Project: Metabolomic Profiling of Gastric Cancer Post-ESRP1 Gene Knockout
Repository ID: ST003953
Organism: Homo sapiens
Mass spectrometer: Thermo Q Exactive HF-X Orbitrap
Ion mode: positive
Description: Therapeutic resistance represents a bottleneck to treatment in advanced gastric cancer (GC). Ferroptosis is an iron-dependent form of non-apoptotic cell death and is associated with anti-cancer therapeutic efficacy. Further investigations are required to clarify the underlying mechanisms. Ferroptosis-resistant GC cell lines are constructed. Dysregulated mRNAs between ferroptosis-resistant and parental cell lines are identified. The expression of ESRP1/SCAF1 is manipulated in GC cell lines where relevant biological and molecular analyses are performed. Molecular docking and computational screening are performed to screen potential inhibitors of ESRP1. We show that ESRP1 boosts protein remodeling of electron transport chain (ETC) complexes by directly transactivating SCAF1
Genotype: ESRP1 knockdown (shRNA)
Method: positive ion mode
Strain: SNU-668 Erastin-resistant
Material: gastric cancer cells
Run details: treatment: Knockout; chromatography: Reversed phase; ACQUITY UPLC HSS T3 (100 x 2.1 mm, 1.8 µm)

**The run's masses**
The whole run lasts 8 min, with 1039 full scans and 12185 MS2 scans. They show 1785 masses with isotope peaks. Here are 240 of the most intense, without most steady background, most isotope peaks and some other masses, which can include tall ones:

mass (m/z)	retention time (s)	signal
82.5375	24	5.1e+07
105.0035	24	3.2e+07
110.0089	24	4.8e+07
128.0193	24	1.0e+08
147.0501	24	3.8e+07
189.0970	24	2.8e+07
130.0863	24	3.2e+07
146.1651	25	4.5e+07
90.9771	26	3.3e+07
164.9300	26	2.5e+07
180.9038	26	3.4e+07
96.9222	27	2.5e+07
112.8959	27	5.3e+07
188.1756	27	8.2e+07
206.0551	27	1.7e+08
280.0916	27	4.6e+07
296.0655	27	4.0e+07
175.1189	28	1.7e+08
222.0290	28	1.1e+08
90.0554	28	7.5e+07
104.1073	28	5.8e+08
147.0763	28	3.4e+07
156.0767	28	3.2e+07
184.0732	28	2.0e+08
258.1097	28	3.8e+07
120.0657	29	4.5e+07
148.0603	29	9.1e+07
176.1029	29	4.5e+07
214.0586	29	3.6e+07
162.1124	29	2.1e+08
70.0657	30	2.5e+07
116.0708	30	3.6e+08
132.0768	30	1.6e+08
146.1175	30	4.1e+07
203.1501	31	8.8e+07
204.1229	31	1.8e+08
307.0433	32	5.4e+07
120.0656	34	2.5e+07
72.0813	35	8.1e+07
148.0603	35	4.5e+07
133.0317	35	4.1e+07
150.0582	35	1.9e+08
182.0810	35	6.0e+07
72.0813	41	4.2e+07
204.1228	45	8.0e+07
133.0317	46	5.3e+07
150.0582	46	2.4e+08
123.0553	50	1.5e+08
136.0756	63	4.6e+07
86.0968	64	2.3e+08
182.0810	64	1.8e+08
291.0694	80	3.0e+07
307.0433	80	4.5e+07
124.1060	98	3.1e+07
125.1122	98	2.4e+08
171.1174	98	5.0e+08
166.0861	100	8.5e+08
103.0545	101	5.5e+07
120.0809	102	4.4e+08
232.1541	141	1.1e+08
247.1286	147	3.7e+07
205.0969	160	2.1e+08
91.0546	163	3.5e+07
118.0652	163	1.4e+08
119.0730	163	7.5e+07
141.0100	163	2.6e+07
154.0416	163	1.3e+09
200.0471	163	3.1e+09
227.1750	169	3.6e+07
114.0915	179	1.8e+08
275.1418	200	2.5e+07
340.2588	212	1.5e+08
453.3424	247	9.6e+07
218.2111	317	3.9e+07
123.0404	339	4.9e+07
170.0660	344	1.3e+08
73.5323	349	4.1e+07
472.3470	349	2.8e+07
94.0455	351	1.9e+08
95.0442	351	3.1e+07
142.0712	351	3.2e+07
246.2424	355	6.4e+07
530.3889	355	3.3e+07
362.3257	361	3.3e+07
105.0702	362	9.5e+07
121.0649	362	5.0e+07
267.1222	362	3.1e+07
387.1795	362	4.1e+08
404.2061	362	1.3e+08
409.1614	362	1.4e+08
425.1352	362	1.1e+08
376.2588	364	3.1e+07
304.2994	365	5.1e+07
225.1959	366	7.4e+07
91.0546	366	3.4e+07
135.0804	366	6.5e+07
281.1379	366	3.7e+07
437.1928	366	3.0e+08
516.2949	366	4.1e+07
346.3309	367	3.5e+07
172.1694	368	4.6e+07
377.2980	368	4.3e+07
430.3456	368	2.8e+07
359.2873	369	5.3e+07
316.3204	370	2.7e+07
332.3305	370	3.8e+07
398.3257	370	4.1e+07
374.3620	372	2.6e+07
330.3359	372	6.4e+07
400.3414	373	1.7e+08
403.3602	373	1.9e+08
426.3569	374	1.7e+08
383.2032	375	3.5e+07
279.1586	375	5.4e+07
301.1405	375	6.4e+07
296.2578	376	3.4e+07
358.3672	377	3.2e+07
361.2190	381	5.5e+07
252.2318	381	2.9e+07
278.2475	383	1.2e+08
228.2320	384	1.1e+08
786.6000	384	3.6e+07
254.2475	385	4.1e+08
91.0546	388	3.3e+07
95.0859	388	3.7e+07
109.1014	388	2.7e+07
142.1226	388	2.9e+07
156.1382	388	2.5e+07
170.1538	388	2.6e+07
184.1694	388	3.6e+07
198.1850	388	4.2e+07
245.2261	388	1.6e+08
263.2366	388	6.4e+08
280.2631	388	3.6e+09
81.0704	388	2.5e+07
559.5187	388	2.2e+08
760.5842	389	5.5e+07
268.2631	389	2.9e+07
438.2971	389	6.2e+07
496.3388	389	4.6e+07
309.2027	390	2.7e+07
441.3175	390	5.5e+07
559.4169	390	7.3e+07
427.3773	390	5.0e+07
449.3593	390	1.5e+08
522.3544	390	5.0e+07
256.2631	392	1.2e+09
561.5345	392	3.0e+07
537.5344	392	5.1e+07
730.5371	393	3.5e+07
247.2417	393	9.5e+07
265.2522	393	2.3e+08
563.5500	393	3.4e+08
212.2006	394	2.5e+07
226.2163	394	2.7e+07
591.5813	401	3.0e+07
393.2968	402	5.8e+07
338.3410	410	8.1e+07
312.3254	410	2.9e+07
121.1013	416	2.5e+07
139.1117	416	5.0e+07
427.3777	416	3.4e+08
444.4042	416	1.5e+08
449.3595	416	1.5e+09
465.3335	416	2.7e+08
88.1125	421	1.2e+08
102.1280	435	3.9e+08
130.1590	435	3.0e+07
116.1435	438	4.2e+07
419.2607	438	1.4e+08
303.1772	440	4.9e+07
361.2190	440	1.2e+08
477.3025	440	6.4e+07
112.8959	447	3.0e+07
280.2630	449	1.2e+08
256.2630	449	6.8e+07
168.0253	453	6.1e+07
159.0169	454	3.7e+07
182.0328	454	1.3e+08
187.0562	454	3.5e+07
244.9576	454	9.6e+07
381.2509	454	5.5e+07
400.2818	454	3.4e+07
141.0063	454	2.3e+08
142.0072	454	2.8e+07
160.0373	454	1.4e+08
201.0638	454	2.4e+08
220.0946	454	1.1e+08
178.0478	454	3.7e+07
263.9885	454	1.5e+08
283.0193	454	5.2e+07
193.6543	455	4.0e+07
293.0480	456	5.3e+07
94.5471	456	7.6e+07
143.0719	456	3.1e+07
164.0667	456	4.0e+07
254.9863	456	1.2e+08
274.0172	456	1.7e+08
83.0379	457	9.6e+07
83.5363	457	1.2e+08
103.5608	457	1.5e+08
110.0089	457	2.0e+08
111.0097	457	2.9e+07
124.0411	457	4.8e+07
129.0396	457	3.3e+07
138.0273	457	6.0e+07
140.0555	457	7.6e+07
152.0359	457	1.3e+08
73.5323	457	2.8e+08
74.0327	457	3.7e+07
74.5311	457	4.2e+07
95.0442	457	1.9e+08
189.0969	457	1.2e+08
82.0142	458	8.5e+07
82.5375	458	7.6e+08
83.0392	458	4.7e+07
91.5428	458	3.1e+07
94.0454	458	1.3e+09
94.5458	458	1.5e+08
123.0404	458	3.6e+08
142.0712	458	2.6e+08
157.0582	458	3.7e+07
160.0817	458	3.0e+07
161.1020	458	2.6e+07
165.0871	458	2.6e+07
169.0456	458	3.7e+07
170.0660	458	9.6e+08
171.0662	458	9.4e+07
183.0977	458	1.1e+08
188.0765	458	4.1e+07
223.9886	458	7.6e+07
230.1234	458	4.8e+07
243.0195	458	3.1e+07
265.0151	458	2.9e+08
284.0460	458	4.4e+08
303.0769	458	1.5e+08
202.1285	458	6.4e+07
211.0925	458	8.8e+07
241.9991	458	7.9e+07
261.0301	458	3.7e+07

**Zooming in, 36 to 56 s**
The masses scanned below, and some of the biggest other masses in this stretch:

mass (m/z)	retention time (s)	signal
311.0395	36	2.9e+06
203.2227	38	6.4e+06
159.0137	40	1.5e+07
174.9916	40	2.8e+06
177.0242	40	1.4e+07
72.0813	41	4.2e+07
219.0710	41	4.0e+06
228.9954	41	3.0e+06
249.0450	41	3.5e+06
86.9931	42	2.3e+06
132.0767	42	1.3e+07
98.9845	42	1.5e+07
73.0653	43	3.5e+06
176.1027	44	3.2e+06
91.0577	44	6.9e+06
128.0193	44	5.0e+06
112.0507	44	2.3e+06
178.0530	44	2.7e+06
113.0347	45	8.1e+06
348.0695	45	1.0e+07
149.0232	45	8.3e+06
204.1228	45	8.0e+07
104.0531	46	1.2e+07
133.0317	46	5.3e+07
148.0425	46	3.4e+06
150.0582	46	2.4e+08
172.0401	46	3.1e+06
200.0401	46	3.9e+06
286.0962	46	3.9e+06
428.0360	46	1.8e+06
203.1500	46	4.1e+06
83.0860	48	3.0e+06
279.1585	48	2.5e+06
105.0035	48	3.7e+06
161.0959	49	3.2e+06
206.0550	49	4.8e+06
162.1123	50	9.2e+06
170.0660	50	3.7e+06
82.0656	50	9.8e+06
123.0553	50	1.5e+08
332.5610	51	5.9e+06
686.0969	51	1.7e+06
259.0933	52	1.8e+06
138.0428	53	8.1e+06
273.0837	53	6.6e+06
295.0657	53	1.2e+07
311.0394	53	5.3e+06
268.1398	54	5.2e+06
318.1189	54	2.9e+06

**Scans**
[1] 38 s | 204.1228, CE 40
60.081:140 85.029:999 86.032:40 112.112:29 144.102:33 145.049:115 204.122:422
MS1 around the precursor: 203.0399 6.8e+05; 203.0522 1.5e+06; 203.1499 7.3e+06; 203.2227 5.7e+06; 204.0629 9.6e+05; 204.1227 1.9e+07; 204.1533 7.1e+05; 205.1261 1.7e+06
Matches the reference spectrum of Acetylcarnitine. Formula C9H18NO4, ion [M]+, structure OC(=O)CC(C[N+](C)(C)C)OC(C)=O. Lipid shorthand: CAR 2:0. Compound class: Lipids and lipid-like molecules / Fatty Acyls.
Fragment ions: 204.122 C9H18NO4+ precursor; 145.049 C6H9O4+ (C3H9N lost); 144.102 C7H14NO2+ (C2H4O2 lost); 85.029 C4H5O2+ acylcarnitine marker; 60.081 C3H10N+ protonated trimethylamine

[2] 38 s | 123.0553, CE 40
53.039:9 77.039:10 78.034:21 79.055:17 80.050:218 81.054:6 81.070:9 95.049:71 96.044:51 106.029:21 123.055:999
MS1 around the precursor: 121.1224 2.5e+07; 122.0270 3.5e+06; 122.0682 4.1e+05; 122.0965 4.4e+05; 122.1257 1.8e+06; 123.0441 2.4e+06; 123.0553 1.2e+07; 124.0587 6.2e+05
[M+H]+, C6H6N2O, NC(=O)c1cccnc1, Nicotinamide [level 2]. Belongs to Organoheterocyclic compounds > Pyridines and derivatives.
Fragment ions: 123.055 C6H7N2O+ precursor; 106.029 C6H4NO+ (NH3 lost); 96.044 C5H6NO+ (HCN lost); 80.050 C5H6N+ (HNCO lost); 78.034 C5H4N+ (CH3NO lost); 53.039 C4H5+ (C2H2N2O lost)

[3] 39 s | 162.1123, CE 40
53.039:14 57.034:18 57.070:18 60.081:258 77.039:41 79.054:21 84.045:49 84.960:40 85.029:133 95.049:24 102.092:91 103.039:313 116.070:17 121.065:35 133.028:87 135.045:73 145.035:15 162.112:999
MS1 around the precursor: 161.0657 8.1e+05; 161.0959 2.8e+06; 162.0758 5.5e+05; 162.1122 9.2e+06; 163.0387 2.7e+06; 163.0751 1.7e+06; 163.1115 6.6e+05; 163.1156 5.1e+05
Composition C7H16NO3+; not identified further. Confidence 1.00.
Fragment ions: 162.112 C7H16NO3+ precursor; 116.070 C5H10NO2+ (C2H6O lost); 103.039 C4H7O3+ (C3H9N lost); 102.092 C5H12NO+ (C2H4O2 lost); 95.049 C6H7O+; 85.029 C4H5O2+; 84.045 C4H6NO+; 79.054 C6H7+; 77.039 C6H5+; 60.081 C3H10N+ (C4H6O3 lost); 57.070 C4H9+ (C3H7NO3 lost); 57.034 C3H5O+ (C4H11NO2 lost); 53.039 C4H5+

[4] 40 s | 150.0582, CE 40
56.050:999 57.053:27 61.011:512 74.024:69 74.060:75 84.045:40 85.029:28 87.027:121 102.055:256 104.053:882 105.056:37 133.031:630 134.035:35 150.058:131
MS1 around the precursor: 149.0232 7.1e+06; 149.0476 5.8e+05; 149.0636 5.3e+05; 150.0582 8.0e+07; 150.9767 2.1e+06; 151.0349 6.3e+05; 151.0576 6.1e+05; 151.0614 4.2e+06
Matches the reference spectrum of Methionine. Formula C5H11NO2S, ion [M+H]+, structure O=C(O)C(N)CCSC. Class: Organic acids and derivatives > Carboxylic acids and derivatives.
Fragment ions: 150.058 C5H12NO2S+ precursor; 133.031 C5H9O2S+ (NH3 lost); 104.053 C4H10NS+ (CH2O2 lost); 102.055 C4H8NO2+ (CH4S lost); 87.027 C4H7S+ (CH5NO2 lost); 85.029 C4H5O2+; 84.045 C4H6NO+; 74.060 C3H8NO+ (C2H4OS lost); 74.024 C2H4NO2+ (C3H8S lost); 61.011 C2H5S+ (C3H7NO2 lost); 56.050 C3H6N+ (C2H6O2S lost)

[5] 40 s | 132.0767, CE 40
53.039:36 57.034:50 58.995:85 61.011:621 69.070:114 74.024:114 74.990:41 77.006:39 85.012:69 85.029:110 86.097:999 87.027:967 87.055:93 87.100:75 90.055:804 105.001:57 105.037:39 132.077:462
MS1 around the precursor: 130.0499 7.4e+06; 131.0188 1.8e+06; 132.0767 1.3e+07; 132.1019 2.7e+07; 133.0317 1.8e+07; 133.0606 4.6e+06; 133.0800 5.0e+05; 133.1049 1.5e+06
Composition C4H10N3O2+; not identified further. Some main peaks are unassigned, so the spectrum may be mixed. The spectrum may be mixed.

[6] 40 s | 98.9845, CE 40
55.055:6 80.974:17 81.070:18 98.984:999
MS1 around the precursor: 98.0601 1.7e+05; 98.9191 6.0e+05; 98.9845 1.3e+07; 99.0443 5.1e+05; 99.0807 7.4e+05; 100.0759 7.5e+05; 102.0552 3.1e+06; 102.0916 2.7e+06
Best ion formula, uncertain: H4O4P+. May be an in-source fragment.

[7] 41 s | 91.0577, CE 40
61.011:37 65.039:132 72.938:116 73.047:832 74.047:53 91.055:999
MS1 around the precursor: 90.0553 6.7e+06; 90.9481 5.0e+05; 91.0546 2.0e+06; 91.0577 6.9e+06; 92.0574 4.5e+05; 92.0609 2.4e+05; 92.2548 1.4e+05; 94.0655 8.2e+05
Likely siloxane background ion. Confidence 0.95.

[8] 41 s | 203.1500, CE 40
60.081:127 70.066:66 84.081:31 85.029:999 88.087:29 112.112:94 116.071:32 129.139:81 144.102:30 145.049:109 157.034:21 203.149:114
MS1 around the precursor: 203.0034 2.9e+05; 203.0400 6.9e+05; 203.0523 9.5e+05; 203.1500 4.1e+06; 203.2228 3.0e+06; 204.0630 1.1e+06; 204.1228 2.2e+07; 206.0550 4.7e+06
Ion C8H19N4O2+, likely [M+H]+ of C8H18N4O2; structure open. Confidence 0.78. Class: Carboxylic acids and derivatives. The spectrum may be mixed.
Fragment ions: 203.149 C8H19N4O2+ precursor; 129.139 C7H17N2+ (CH2N2O2 lost); 112.112 C7H14N+ (CH5N3O2 lost); 85.029 C4H5O2+ (C4H14N4 lost); 70.066 C4H8N+ (C4H11N3O2 lost); 60.081 C3H10N+ (C5H9N3O2 lost)
Structure candidates for C8H18N4O2 [M+H]+, most likely first: 0.21 Symmetric dimethylarginine, CN=C(NC)NCCCC(N)C(=O)O; 0.79 not listed

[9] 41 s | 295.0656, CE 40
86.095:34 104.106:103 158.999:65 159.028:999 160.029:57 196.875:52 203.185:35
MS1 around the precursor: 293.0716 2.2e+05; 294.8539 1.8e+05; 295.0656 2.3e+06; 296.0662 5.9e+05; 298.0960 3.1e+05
Best ion formula, uncertain: C10H8N8NaO2+. This scan alone may not settle the call. Confidence 0.86.
Fragment ions: 159.028 C5H4N4NaO+ (C5H4N4O lost)

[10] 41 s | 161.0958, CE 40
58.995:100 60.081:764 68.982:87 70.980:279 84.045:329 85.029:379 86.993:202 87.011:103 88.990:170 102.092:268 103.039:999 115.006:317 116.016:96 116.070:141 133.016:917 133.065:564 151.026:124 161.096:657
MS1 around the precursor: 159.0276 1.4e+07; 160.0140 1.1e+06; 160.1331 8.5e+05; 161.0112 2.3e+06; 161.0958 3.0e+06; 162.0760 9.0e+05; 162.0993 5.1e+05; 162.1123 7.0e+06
Best ion formula, uncertain: C11H13O+. This spectrum alone may not be enough to confirm it. Some main peaks are unassigned, so the spectrum may be mixed. The spectrum may be mixed.

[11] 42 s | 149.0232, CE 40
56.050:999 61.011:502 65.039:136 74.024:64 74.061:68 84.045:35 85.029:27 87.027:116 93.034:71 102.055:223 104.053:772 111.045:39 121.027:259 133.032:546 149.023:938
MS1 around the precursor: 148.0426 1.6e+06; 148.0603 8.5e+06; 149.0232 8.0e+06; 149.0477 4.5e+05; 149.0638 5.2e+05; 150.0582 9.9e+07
Best ion formula, uncertain: C8H5O3+. Some main peaks are unassigned, so the spectrum may be mixed.

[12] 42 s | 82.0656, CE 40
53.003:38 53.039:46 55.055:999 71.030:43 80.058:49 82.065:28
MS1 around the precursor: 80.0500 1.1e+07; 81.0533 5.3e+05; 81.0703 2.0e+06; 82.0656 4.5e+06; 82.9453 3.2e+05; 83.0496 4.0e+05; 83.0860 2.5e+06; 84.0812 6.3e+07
Best ion formula, uncertain: C5H8N+. Confidence 0.64.
Fragment ions: 55.055 C4H7+ (HCN lost); 53.039 C4H5+ (CH3N lost)

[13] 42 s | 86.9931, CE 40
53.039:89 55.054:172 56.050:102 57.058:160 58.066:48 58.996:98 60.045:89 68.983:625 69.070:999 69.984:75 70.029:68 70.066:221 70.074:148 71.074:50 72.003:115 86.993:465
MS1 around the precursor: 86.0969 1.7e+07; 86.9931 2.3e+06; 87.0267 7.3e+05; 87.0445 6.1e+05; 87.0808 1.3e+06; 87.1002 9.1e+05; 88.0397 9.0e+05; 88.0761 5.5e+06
Neutral losses: H2O to 68.983. No confident formula. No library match. The spectrum may be mixed.

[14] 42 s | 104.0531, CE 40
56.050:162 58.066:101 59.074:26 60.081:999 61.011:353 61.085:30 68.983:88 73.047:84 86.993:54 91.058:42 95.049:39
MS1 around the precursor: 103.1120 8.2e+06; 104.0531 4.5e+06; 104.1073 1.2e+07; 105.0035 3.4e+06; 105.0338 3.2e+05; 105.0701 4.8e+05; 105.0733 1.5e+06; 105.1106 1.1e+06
Appears at about the same time as scan 4, whose fragments include this mass, so it may be a piece broken off in the ion source. Going by this scan only: Best ion formula, uncertain: C4H10NS+. May be an in-source fragment. Confidence 0.87. The spectrum may be mixed.
Fragment ions: 61.011 C2H5S+ (C2H5N lost); 60.081 C3H10N+ (CS lost); 58.066 C3H8N+ (CH2S lost); 56.050 C3H6N+ (CH4S lost)

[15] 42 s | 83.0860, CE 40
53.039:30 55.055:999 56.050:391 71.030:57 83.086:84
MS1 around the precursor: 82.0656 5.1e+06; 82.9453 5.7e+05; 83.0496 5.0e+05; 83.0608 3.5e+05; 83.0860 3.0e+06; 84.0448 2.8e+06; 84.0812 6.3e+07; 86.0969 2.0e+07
Neutral losses: C2H4 to 55.055. Low-mass fragments fit 55.055 C4H7+. No confident formula. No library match.

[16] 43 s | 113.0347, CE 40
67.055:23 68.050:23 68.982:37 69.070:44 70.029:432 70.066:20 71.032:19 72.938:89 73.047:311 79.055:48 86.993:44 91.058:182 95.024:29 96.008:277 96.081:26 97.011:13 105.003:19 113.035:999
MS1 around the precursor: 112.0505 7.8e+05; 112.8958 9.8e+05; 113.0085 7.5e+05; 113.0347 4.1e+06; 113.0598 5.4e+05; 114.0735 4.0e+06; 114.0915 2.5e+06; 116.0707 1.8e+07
[M+H]+ of C4H4N2O2, probably Uracil, O=c1cc[nH]c(=O)[nH]1.

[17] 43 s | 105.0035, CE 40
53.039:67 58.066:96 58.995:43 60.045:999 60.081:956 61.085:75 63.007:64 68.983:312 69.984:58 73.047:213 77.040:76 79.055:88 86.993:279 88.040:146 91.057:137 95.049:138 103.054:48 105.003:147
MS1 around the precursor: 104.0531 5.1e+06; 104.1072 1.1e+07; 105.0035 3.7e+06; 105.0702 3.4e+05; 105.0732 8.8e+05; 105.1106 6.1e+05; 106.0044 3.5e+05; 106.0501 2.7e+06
Neutral losses: H2O to 86.993, 2 H2O to 68.983. No confident formula. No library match.

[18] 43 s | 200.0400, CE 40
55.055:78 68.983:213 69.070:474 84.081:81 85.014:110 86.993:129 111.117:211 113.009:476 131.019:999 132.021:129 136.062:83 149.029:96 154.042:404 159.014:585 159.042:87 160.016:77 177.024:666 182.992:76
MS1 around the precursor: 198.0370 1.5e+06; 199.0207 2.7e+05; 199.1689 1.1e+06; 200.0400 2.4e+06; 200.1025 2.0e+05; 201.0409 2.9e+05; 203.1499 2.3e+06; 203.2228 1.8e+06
Low-mass fragments fit 69.070 C5H9+. No confident formula. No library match.

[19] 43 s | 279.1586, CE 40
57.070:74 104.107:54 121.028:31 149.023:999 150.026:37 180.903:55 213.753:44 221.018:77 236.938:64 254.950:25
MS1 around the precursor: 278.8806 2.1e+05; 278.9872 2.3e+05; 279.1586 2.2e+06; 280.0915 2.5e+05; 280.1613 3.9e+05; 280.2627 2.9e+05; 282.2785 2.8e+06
[M+H]+ of C16H22O4; a weak lead is Dibutyl phthalate, CCCCOC(=O)c1ccccc1C(=O)OCCCC or something close to it. This spectrum alone may not be enough to confirm it. Confidence 0.55.
Fragment ions: 149.023 C8H5O3+ (C8H18O lost); 57.070 C4H9+

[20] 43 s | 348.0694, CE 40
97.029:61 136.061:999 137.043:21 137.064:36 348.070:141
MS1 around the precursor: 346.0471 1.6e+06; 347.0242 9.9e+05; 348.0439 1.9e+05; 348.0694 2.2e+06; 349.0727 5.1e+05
[M+H]+ of C10H14N5O7P, probably adenosine 5'-monophosphate, Nc1ncnc2c1ncn2C1OC(COP(=O)(O)O)C(O)C1O. Confidence 0.79. Class: Purine nucleotides.
Fragment ions: 348.070 C10H15N5O7P+ precursor; 97.029 C5H5O2+
Structure candidates for C10H14N5O7P [M+H]+, most likely first: 0.79 adenosine 5'-monophosphate, Nc1ncnc2c1ncn2C1OC(COP(=O)(O)O)C(O)C1O; 0.05 2'-Adenylic acid, Nc1ncnc2c1ncn2C1OC(CO)C(O)C1OP(=O)(O)O; 0.04 3'-AMP, Nc1ncnc2c1ncn2C1OC(CO)C(OP(=O)(O)O)C1O; 0.03 7-(5-O-phosphono-ribofuranosyl)-7H-purin-2-amine, N=c1nc2ncn(C3OC(COP(=O)(O)O)C(O)C3O)c2c[nH]1; 0.09 not listed

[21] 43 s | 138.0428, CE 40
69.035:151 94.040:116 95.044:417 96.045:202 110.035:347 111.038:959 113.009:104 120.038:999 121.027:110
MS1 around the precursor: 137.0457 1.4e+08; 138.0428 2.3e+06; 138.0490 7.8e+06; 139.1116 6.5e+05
Low-mass fragments fit 110.035 C4H4N3O+, 96.045 C5H6NO+, 94.040 C4H4N3+. No confident formula. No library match. The spectrum may be mixed.

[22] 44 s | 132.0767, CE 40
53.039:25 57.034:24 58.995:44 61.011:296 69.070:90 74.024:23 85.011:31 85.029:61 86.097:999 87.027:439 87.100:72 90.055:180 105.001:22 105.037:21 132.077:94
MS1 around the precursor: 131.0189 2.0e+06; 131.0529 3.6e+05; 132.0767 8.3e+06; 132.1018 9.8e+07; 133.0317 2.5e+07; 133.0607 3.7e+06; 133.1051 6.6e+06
Composition C4H10N3O2+; not identified further. This scan alone may not settle the call. Some main peaks are unassigned, so the spectrum may be mixed. The spectrum may be mixed.

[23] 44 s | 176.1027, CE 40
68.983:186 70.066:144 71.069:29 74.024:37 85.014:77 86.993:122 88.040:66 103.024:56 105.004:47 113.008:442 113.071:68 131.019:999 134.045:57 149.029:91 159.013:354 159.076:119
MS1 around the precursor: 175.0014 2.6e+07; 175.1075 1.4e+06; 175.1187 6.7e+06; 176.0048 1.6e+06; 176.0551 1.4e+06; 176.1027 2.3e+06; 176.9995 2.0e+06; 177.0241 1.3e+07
Composition C6H14N3O3+; not identified further. This ion alone may not settle the call. Some main peaks are unassigned, so the spectrum may be mixed. The spectrum may be mixed.

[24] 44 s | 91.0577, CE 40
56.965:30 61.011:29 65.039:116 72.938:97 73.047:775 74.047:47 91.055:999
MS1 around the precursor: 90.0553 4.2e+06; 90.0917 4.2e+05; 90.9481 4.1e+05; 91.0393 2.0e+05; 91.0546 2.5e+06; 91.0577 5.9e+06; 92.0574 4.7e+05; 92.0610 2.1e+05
Likely siloxane background ion. Confidence 0.95.

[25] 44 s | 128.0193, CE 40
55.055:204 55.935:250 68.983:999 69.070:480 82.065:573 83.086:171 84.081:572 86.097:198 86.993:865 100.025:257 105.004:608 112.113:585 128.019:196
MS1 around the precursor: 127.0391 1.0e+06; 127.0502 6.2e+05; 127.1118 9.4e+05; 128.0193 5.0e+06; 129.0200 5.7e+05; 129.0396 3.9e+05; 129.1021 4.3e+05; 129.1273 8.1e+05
Reads as magnesium adduct ion (MgC3H6NO3+). Confidence 0.62.

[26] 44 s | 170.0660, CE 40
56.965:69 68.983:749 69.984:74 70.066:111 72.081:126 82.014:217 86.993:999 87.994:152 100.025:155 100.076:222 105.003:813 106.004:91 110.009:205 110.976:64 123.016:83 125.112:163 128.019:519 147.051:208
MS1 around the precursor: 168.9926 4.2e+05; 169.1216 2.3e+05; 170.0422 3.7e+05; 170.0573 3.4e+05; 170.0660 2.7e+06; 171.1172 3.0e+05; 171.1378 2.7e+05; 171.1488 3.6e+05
Reads as magnesium adduct ion (MgC6H12NO3+). Confidence 0.84.

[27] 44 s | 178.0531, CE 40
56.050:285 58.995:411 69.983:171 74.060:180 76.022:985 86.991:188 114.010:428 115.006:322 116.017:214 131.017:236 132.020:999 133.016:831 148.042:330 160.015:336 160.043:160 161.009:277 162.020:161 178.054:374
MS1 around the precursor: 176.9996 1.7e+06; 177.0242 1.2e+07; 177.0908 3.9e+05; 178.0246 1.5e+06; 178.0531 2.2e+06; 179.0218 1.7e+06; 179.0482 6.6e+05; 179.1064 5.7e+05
Best ion formula, uncertain: C6H12NO3S+.

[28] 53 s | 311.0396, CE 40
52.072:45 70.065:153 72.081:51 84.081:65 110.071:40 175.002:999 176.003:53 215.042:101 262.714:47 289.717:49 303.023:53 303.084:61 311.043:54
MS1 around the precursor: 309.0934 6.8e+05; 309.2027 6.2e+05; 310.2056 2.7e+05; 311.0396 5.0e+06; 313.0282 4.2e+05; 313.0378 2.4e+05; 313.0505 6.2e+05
This mass peaks at the same time as that of scan 9, and the two masses fit one molecule, C10H8N8O2, as [M+Na]+ there and [M+K]+ here. So this ion is probably C10H8KN8O2+.
Fragment ions: 311.043 C10H8KN8O2+ precursor; 175.002 C5H4KN4O+ (C5H4N4O lost)

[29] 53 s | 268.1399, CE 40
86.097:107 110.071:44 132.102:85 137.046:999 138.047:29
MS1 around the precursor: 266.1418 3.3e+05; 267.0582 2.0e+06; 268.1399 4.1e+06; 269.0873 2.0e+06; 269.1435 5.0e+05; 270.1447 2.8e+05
Ion C11H18N5O3+, likely [M+H]+ of C11H17N5O3; structure open. Confidence 0.84. Class: Carboxylic acids and derivatives. This scan alone may not settle the call.
Fragment ions: 137.046 C5H5N4O+ (C6H13NO2 lost); 132.102 C6H14NO2+ (C5H4N4O lost); 110.071 C5H8N3+ (C6H10N2O3 lost); 86.097 C5H12N+ (C6H6N4O3 lost)

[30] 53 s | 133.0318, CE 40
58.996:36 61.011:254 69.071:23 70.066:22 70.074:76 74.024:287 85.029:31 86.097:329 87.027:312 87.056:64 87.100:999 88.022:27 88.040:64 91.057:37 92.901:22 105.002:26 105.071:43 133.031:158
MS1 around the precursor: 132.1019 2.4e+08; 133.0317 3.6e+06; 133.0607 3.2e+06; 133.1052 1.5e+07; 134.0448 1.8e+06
This mass peaks at the same time as that of scan 4, and together they fit one molecule, C5H11NO2S, as [M+H]+ there and [M+H-NH3]+ here. From this scan alone: Neutral losses: CH2O2 to 87.027. Low-mass fragments fit 87.056 C3H7N2O+. No confident formula. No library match. The spectrum may be mixed.

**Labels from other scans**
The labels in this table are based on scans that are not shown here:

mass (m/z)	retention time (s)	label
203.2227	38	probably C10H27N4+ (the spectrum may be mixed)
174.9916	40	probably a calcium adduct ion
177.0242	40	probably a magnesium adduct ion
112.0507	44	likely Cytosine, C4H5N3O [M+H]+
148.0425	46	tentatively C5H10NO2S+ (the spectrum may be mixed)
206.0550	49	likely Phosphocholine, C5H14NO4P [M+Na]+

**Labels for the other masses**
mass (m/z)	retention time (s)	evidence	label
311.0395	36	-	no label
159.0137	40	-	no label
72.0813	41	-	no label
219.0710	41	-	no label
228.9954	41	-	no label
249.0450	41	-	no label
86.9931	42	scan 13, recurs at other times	no label (perhaps background, or a peak's tail)
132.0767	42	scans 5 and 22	probably C4H10N3O2+ (the spectrum may be mixed)
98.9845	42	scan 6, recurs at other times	tentatively H4O4P+ (perhaps background, or a peak's tail)
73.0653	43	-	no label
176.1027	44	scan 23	probably C6H14N3O3+ (the spectrum may be mixed)
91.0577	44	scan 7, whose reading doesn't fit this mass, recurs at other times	no label (perhaps background, or a peak's tail)
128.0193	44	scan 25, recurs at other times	probably a magnesium adduct ion (perhaps background, or a peak's tail)
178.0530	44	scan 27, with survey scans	probably an isotope peak of 176.0551, and not the ion that its scan alone suggests
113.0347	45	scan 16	likely Uracil, C4H4N2O2 [M+H]+
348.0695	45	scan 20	likely adenosine 5'-monophosphate, C10H14N5O7P [M+H]+
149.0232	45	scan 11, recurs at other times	tentatively C8H5O3+ (the spectrum may be mixed) (perhaps background, or a peak's tail)
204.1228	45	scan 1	putatively Acetylcarnitine, C9H18NO4 [M]+
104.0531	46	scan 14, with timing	C4H10NS+, probably an in-source fragment of the molecule that gives 150.0582 (putatively Methionine)
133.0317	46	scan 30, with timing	probably [M+H-NH3]+ of the molecule that gives 150.0582 (putatively Methionine)
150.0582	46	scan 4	putatively Methionine, C5H11NO2S [M+H]+
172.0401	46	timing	probably [M+Na]+ of the molecule that gives 150.0582 (putatively Methionine)
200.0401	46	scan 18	no label
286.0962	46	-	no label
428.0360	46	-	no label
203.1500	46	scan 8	probably C8H18N4O2 [M+H]+ (the spectrum may be mixed)
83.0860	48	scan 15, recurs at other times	no label (perhaps background, or a peak's tail)
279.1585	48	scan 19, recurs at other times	tentatively Dibutyl phthalate or an isomer, C16H22O4 [M+H]+, usually a lab contaminant (perhaps background, or a peak's tail)
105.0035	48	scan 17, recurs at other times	no label (perhaps background, or a peak's tail)
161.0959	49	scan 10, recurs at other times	tentatively C11H13O+ (the spectrum may be mixed) (perhaps background, or a peak's tail)
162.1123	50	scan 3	C7H16NO3+
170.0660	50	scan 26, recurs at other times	probably a magnesium adduct ion (perhaps background, or a peak's tail)
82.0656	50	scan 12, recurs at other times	tentatively C5H8N+ (perhaps background, or a peak's tail)
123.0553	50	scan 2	putatively Nicotinamide, C6H6N2O [M+H]+
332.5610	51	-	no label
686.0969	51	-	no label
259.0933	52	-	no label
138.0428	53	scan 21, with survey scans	probably an isotope peak of 137.0457
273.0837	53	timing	probably [M+H]+ of the molecule that gives 295.0657 (tentatively C10H8N8O2)
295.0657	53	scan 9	tentatively C10H8N8NaO2+, which with 273.0837 and 311.0394 fits [M+Na]+ of C10H8N8O2
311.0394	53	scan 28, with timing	probably [M+K]+ of the molecule that gives 295.0657 (tentatively C10H8N8O2)
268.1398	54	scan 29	probably C11H17N5O3 [M+H]+
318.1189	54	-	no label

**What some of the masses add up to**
- At 46 s, 4 masses probably come from one molecule, putatively Methionine (C5H11NO2S): 150.0582 [M+H]+, 172.0401 [M+Na]+, 133.0317 [M+H-NH3]+ and 104.0531 fragment.
- At 53 s, 3 masses probably come from one molecule, C10H8N8O2: 295.0657 [M+Na]+, 273.0837 [M+H]+ and 311.0394 [M+K]+.